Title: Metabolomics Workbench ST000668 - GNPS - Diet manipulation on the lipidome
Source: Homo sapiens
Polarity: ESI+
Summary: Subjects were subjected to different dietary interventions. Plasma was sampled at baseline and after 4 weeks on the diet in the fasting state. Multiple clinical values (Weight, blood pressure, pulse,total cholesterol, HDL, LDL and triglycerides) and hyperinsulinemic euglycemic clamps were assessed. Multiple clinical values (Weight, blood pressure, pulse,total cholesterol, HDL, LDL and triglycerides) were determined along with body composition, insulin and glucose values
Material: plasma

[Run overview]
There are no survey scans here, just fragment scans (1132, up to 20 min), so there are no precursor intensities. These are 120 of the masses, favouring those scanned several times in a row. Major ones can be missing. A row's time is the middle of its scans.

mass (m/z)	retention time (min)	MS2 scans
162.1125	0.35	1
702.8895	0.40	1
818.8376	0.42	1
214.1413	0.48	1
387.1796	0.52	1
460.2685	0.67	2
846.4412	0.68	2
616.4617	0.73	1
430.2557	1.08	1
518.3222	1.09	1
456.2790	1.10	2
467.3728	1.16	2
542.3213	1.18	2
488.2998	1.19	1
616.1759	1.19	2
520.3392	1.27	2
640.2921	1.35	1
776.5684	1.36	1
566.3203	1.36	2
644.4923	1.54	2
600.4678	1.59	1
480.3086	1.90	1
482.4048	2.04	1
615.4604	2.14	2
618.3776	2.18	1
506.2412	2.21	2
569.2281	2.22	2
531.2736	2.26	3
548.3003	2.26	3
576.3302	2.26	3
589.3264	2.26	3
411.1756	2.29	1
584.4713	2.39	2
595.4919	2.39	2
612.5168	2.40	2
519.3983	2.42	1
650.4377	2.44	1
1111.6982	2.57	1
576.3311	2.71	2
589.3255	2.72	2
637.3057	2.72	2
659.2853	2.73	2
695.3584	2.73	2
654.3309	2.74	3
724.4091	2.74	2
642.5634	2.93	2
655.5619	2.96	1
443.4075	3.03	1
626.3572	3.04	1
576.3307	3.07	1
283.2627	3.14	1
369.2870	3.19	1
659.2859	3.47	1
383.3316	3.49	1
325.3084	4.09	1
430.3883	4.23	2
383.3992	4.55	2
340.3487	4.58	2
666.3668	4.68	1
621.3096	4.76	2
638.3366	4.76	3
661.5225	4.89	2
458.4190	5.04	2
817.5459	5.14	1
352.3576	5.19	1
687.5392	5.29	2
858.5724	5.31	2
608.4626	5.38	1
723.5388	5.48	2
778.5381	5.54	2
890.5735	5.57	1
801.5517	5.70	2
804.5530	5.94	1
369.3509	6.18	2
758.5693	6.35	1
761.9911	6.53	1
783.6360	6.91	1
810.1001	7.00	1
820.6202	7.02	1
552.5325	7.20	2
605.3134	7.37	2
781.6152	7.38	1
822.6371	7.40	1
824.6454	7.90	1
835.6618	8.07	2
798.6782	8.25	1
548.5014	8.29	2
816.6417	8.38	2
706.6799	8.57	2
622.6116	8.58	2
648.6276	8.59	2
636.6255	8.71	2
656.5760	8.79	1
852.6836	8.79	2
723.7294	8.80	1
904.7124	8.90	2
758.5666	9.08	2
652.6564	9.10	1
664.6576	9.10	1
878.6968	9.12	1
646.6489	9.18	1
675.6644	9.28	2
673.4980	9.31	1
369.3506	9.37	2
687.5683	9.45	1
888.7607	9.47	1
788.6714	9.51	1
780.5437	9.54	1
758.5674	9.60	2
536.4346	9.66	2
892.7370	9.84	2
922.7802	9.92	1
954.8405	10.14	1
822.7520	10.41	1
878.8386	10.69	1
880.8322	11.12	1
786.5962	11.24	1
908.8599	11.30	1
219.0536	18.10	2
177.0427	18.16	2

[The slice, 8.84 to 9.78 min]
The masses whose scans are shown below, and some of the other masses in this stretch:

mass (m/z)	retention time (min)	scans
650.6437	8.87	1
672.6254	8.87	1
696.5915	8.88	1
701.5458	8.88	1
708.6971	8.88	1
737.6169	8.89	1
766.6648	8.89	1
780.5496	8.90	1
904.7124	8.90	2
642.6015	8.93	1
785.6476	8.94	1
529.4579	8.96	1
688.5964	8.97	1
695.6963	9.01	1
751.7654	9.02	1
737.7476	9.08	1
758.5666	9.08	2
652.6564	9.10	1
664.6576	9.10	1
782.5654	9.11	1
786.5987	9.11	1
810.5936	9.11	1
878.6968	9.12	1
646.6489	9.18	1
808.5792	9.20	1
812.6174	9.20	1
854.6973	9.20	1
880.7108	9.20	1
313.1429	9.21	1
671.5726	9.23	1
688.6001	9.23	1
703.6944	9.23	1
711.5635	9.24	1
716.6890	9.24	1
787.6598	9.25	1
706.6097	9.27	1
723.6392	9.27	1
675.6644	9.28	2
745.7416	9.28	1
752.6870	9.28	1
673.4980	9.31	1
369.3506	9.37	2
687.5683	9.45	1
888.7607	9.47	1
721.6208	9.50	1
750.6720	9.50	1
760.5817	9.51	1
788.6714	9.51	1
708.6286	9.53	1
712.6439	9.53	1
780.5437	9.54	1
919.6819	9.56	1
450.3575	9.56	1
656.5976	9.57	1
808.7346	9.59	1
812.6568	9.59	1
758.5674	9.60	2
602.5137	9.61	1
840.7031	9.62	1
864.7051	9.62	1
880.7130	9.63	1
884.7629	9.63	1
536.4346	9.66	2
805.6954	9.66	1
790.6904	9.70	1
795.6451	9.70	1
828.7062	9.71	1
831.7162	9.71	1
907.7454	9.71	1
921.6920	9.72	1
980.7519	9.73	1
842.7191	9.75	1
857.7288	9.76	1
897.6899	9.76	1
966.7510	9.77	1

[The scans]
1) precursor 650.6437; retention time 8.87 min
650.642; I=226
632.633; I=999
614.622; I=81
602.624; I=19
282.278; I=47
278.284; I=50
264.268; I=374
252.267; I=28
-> Lipid: Cer 18:1;O2/24:0 (C42H83NO3, [M+H]+).

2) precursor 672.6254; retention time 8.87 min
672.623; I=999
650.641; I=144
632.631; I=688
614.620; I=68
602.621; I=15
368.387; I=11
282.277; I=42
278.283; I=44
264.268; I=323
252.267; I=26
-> Elutes with scan 1, and the two masses fit one molecule, C42H83NO3, as [M+H]+ there and [M+Na]+ here. So this ion is probably C42H83NNaO3+.

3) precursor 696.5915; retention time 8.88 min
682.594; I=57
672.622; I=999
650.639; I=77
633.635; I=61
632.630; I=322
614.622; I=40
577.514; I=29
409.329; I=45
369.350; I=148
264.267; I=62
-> Best ion formula, uncertain: C45H78NO4+. A better scan would help confirm this. Much of the strong signal is not assigned to this ion.

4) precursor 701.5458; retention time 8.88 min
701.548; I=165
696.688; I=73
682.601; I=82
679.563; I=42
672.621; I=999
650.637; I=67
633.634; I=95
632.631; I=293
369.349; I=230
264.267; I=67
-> Best ion formula, uncertain: C45H74NaO4+. This ion alone may not settle the call. Much of the strong signal is not assigned to this ion.

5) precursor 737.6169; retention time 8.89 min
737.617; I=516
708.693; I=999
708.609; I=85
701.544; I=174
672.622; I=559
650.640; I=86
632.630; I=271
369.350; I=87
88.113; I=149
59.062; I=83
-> Best ion formula, uncertain: C47H81N2O4+. This ion alone may not settle the call.

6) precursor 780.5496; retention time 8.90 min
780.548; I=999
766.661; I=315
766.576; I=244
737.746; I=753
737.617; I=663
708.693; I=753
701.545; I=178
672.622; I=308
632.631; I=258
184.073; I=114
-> Best ion formula, uncertain: C44H79NO8P+. A better scan would help confirm this. Much of the strong signal is not assigned to this ion.

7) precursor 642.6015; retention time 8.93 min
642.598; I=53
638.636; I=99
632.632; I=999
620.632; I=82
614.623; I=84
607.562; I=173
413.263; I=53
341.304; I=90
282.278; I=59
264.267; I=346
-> Ion formula C39H80NO5+; adduct and structure open. Much of the strong signal is not assigned to this ion.

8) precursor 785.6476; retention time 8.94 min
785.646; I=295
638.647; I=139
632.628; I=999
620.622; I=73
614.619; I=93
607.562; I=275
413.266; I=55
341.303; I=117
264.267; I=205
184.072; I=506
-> [M+H]+ of SM 40:2;O2, C45H89N2O6P (rule-based lipid annotation). Sum composition; the individual chains are not resolved.

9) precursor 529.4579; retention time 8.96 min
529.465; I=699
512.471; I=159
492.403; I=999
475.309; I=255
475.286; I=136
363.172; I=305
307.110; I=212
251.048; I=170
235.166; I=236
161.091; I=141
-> Best ion formula, uncertain: C35H61O3+. A better scan would help confirm this. Much of the strong signal is not assigned to this ion.

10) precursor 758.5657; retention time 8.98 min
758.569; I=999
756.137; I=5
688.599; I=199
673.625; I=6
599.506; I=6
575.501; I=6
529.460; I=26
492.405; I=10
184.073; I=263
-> PC 34:2, C42H80NO8P, [M+H]+; phosphatidylcholine by its class-specific fragments.

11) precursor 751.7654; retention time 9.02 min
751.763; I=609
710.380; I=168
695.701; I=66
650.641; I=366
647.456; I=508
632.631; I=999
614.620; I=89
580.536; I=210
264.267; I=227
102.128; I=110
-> Small ions: 102.128 C6H16N+.

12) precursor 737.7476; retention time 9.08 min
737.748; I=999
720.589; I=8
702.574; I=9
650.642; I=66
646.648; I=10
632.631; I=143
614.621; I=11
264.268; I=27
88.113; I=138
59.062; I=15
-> Small ions: 88.113 C5H14N+. Candidate ion formulas, none certain: C47H97N2O3+ 0.33.

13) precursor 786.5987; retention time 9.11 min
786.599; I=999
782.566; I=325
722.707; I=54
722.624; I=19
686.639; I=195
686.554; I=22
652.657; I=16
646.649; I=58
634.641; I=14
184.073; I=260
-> [M+H]+ of PC 36:2, C44H84NO8P (rule-based lipid annotation). Sum composition; the individual chains are not resolved.

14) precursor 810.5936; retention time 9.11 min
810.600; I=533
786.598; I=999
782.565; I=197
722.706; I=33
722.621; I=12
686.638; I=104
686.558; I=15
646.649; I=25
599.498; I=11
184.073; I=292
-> Mass differences fit C2H4 to 782.565. Best ion formula, uncertain: C46H85NO8P+.

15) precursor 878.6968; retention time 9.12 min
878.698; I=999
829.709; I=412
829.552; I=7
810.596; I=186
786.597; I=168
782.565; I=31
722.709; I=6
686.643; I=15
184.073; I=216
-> Lipid: PC O-44:5 (C52H96NO7P, [M+H]+). Sum composition; the individual chains are not resolved.

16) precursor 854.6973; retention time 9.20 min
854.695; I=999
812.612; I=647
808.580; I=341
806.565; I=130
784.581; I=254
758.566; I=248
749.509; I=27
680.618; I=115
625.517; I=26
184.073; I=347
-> [M+H]+ of PC O-42:3, C50H96NO7P (rule-based lipid annotation).

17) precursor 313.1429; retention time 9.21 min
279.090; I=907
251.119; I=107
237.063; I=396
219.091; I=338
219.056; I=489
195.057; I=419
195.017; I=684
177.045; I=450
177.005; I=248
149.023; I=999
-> [M+H]+ of C19H20O4; probably Benzyl butyl phthalate, CCCCOC(=O)c1ccccc1C(=O)OCc1ccccc1 or a near isomer. Much of the strong signal is not assigned to this ion.

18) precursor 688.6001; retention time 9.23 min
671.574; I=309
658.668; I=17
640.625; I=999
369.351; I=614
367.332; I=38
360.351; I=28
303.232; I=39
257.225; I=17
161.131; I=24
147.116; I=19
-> Level 3: CE 20:5 | C47H74O2 | [M+NH4]+.

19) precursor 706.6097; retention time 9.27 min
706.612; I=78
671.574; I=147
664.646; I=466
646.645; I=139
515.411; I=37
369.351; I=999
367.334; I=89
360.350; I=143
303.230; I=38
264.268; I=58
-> [M+NH4]+ of CE 20:4;O, C47H76O3. (p = 0.93)

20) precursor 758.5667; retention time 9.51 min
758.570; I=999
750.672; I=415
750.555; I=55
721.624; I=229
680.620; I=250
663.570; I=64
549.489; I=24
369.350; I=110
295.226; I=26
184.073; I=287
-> Fragments are those of a phosphatidylcholine. Mass fits PC 34:2, C42H80NO8P, as [M+H]+. Only the total of carbons and double bonds is known.

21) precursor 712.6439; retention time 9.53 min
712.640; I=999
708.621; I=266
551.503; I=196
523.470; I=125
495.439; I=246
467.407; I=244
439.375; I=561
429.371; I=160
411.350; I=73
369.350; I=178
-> Lipid: TG 40:0 (C43H82O6, [M+NH4]+).

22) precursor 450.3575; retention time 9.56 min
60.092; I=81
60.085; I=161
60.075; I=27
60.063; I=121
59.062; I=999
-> Best ion formula, uncertain: C27H48NO4+. Much of the strong signal is not assigned to this ion.

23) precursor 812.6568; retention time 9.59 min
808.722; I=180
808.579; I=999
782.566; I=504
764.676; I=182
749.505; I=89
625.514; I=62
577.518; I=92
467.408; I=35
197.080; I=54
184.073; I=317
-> Best ion formula, uncertain: C47H91NO7P+.

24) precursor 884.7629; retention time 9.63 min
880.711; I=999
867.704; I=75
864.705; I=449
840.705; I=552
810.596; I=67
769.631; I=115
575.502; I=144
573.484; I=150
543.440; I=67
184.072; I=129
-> Best ion formula, uncertain: C56H102NO6+.

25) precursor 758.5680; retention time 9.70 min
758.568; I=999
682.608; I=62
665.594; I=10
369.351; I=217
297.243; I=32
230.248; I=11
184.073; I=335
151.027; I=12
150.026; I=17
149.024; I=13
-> Lipid: PC 34:2 (C42H80NO8P, [M+H]+).

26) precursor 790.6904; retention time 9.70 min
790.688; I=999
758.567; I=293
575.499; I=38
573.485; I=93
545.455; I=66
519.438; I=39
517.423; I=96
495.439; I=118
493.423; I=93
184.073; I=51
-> [M+NH4]+ of TG 46:3, C49H88O6 (rule-based lipid annotation). Only the total of carbons and double bonds is known.

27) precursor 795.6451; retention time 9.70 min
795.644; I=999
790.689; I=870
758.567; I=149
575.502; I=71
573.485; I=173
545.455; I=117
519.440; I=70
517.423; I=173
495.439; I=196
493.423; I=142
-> Elutes with scan 26, and together they fit one molecule, C49H88O6, as [M+NH4]+ there and [M+Na]+ here. So this ion is probably C49H88NaO6+.

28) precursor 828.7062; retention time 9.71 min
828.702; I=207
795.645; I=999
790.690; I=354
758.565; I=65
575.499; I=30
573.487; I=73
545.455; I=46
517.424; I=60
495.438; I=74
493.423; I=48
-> Best ion formula, uncertain: C52H94NO6+. A better scan would help confirm this. Much of the strong signal is not assigned to this ion.

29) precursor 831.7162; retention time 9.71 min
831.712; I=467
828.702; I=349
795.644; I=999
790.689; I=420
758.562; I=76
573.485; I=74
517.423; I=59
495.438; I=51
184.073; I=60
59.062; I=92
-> Ion formula C51H95N2O6+; adduct and structure open. This ion alone may not settle the call.

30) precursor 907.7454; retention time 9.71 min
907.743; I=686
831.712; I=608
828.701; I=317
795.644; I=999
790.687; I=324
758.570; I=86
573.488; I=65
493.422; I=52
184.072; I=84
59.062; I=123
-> Best ion formula, uncertain: C57H99N2O6+. This ion alone may not settle the call. (p = 0.73)

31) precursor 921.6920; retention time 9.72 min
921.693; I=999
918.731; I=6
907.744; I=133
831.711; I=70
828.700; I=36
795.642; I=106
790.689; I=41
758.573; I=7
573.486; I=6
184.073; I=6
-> Best ion formula, uncertain: C59H94NaO6+. This ion alone may not settle the call.

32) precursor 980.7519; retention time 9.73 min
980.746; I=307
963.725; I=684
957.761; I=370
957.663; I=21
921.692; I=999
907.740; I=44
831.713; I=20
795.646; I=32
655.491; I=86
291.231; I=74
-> Mass differences fit NH3 to 963.725. Best ion formula, uncertain: C58H103NNaO9+. This ion alone may not settle the call. (p = 0.62)

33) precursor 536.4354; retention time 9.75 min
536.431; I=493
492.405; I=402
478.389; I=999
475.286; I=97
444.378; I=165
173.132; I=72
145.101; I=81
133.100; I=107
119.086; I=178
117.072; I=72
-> Small ions: 145.101 C11H13+, 119.086 C9H11+.

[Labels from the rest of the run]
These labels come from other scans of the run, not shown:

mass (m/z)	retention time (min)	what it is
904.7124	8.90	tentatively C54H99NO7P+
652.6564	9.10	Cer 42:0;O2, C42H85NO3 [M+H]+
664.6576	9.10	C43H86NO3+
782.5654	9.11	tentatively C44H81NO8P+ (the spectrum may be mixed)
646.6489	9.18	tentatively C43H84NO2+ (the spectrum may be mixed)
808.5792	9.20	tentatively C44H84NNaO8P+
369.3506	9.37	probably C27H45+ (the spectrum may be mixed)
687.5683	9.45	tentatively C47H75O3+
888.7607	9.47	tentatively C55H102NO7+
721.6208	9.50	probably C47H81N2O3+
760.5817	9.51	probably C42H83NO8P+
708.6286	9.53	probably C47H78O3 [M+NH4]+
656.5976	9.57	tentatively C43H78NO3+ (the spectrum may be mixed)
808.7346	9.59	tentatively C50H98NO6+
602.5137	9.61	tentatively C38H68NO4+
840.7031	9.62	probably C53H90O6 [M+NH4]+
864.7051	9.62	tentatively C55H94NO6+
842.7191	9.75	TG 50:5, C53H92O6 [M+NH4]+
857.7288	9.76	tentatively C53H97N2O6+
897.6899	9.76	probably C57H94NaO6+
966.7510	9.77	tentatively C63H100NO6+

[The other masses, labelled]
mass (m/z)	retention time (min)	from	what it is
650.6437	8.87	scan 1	Cer 18:1;O2/24:0, C42H83NO3 [M+H]+
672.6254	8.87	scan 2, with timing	probably [M+Na]+ of the molecule that gives 650.6437 (Cer 18:1;O2/24:0)
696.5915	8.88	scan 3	tentatively C45H78NO4+ (the spectrum may be mixed)
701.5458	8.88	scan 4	tentatively C45H74NaO4+ (the spectrum may be mixed)
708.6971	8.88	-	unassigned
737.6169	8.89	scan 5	tentatively C47H81N2O4+
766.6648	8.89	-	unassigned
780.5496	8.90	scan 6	tentatively C44H79NO8P+ (the spectrum may be mixed)
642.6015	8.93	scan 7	probably C39H80NO5+ (the spectrum may be mixed)
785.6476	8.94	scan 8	SM 40:2;O2, C45H89N2O6P [M+H]+
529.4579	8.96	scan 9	tentatively C35H61O3+ (the spectrum may be mixed)
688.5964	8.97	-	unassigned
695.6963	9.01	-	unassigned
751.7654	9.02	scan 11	unassigned
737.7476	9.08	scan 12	unassigned
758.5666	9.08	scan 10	PC 34:2, C42H80NO8P [M+H]+
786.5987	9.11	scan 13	PC 36:2, C44H84NO8P [M+H]+
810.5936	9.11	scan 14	tentatively C46H85NO8P+
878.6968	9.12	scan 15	PC O-44:5, C52H96NO7P [M+H]+
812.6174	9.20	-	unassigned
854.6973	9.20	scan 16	PC O-42:3, C50H96NO7P [M+H]+
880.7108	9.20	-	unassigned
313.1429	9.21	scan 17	likely Benzyl butyl phthalate or an isomer, C19H20O4 [M+H]+ (the spectrum may be mixed), usually a lab contaminant
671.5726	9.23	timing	probably [M+H]+ of the molecule that gives 688.6001 (CE 20:5)
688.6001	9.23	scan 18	CE 20:5, C47H74O2 [M+NH4]+
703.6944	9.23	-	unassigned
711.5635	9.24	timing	probably [M+Na]+ of the molecule that gives 706.6097 (CE 20:4;O)
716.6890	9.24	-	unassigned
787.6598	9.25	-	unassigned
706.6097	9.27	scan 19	CE 20:4;O, C47H76O3 [M+NH4]+
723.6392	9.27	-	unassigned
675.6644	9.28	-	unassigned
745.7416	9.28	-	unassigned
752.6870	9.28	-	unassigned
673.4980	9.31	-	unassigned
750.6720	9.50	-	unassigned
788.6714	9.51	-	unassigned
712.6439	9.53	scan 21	TG 40:0, C43H82O6 [M+NH4]+
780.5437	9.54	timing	probably [M+Na]+ of the molecule that gives 758.5674 (PC 34:2)
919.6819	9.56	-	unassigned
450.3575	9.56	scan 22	tentatively C27H48NO4+ (the spectrum may be mixed)
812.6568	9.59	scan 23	tentatively C47H91NO7P+
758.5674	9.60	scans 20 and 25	PC 34:2, C42H80NO8P [M+H]+
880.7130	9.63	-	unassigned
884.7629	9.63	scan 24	tentatively C56H102NO6+
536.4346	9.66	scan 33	unassigned
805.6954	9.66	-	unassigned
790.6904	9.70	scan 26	TG 46:3, C49H88O6 [M+NH4]+
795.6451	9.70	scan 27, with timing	probably [M+Na]+ of the molecule that gives 790.6904 (TG 46:3)
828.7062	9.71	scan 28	tentatively C52H94NO6+ (the spectrum may be mixed)
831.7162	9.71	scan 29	probably C51H95N2O6+
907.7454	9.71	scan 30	tentatively C57H99N2O6+
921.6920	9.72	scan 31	tentatively C59H94NaO6+
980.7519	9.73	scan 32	tentatively C58H103NNaO9+

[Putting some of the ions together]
- At 8.87 min, 2 masses probably come from one molecule, Cer 18:1;O2/24:0 (C42H83NO3): 650.6437 [M+H]+ and 672.6254 [M+Na]+.
- At 9.23 min, 2 masses probably come from one molecule, CE 20:5 (C47H74O2): 688.6001 [M+NH4]+ and 671.5726 [M+H]+.
- At 9.27 min, 2 masses probably come from one molecule, CE 20:4;O (C47H76O3): 706.6097 [M+NH4]+ and 711.5635 [M+Na]+.
- At 9.60 min, 2 masses probably come from one molecule, PC 34:2 (C42H80NO8P): 758.5674 [M+H]+ and 780.5437 [M+Na]+.
- At 9.70 min, 2 masses probably come from one molecule, TG 46:3 (C49H88O6): 790.6904 [M+NH4]+ and 795.6451 [M+Na]+.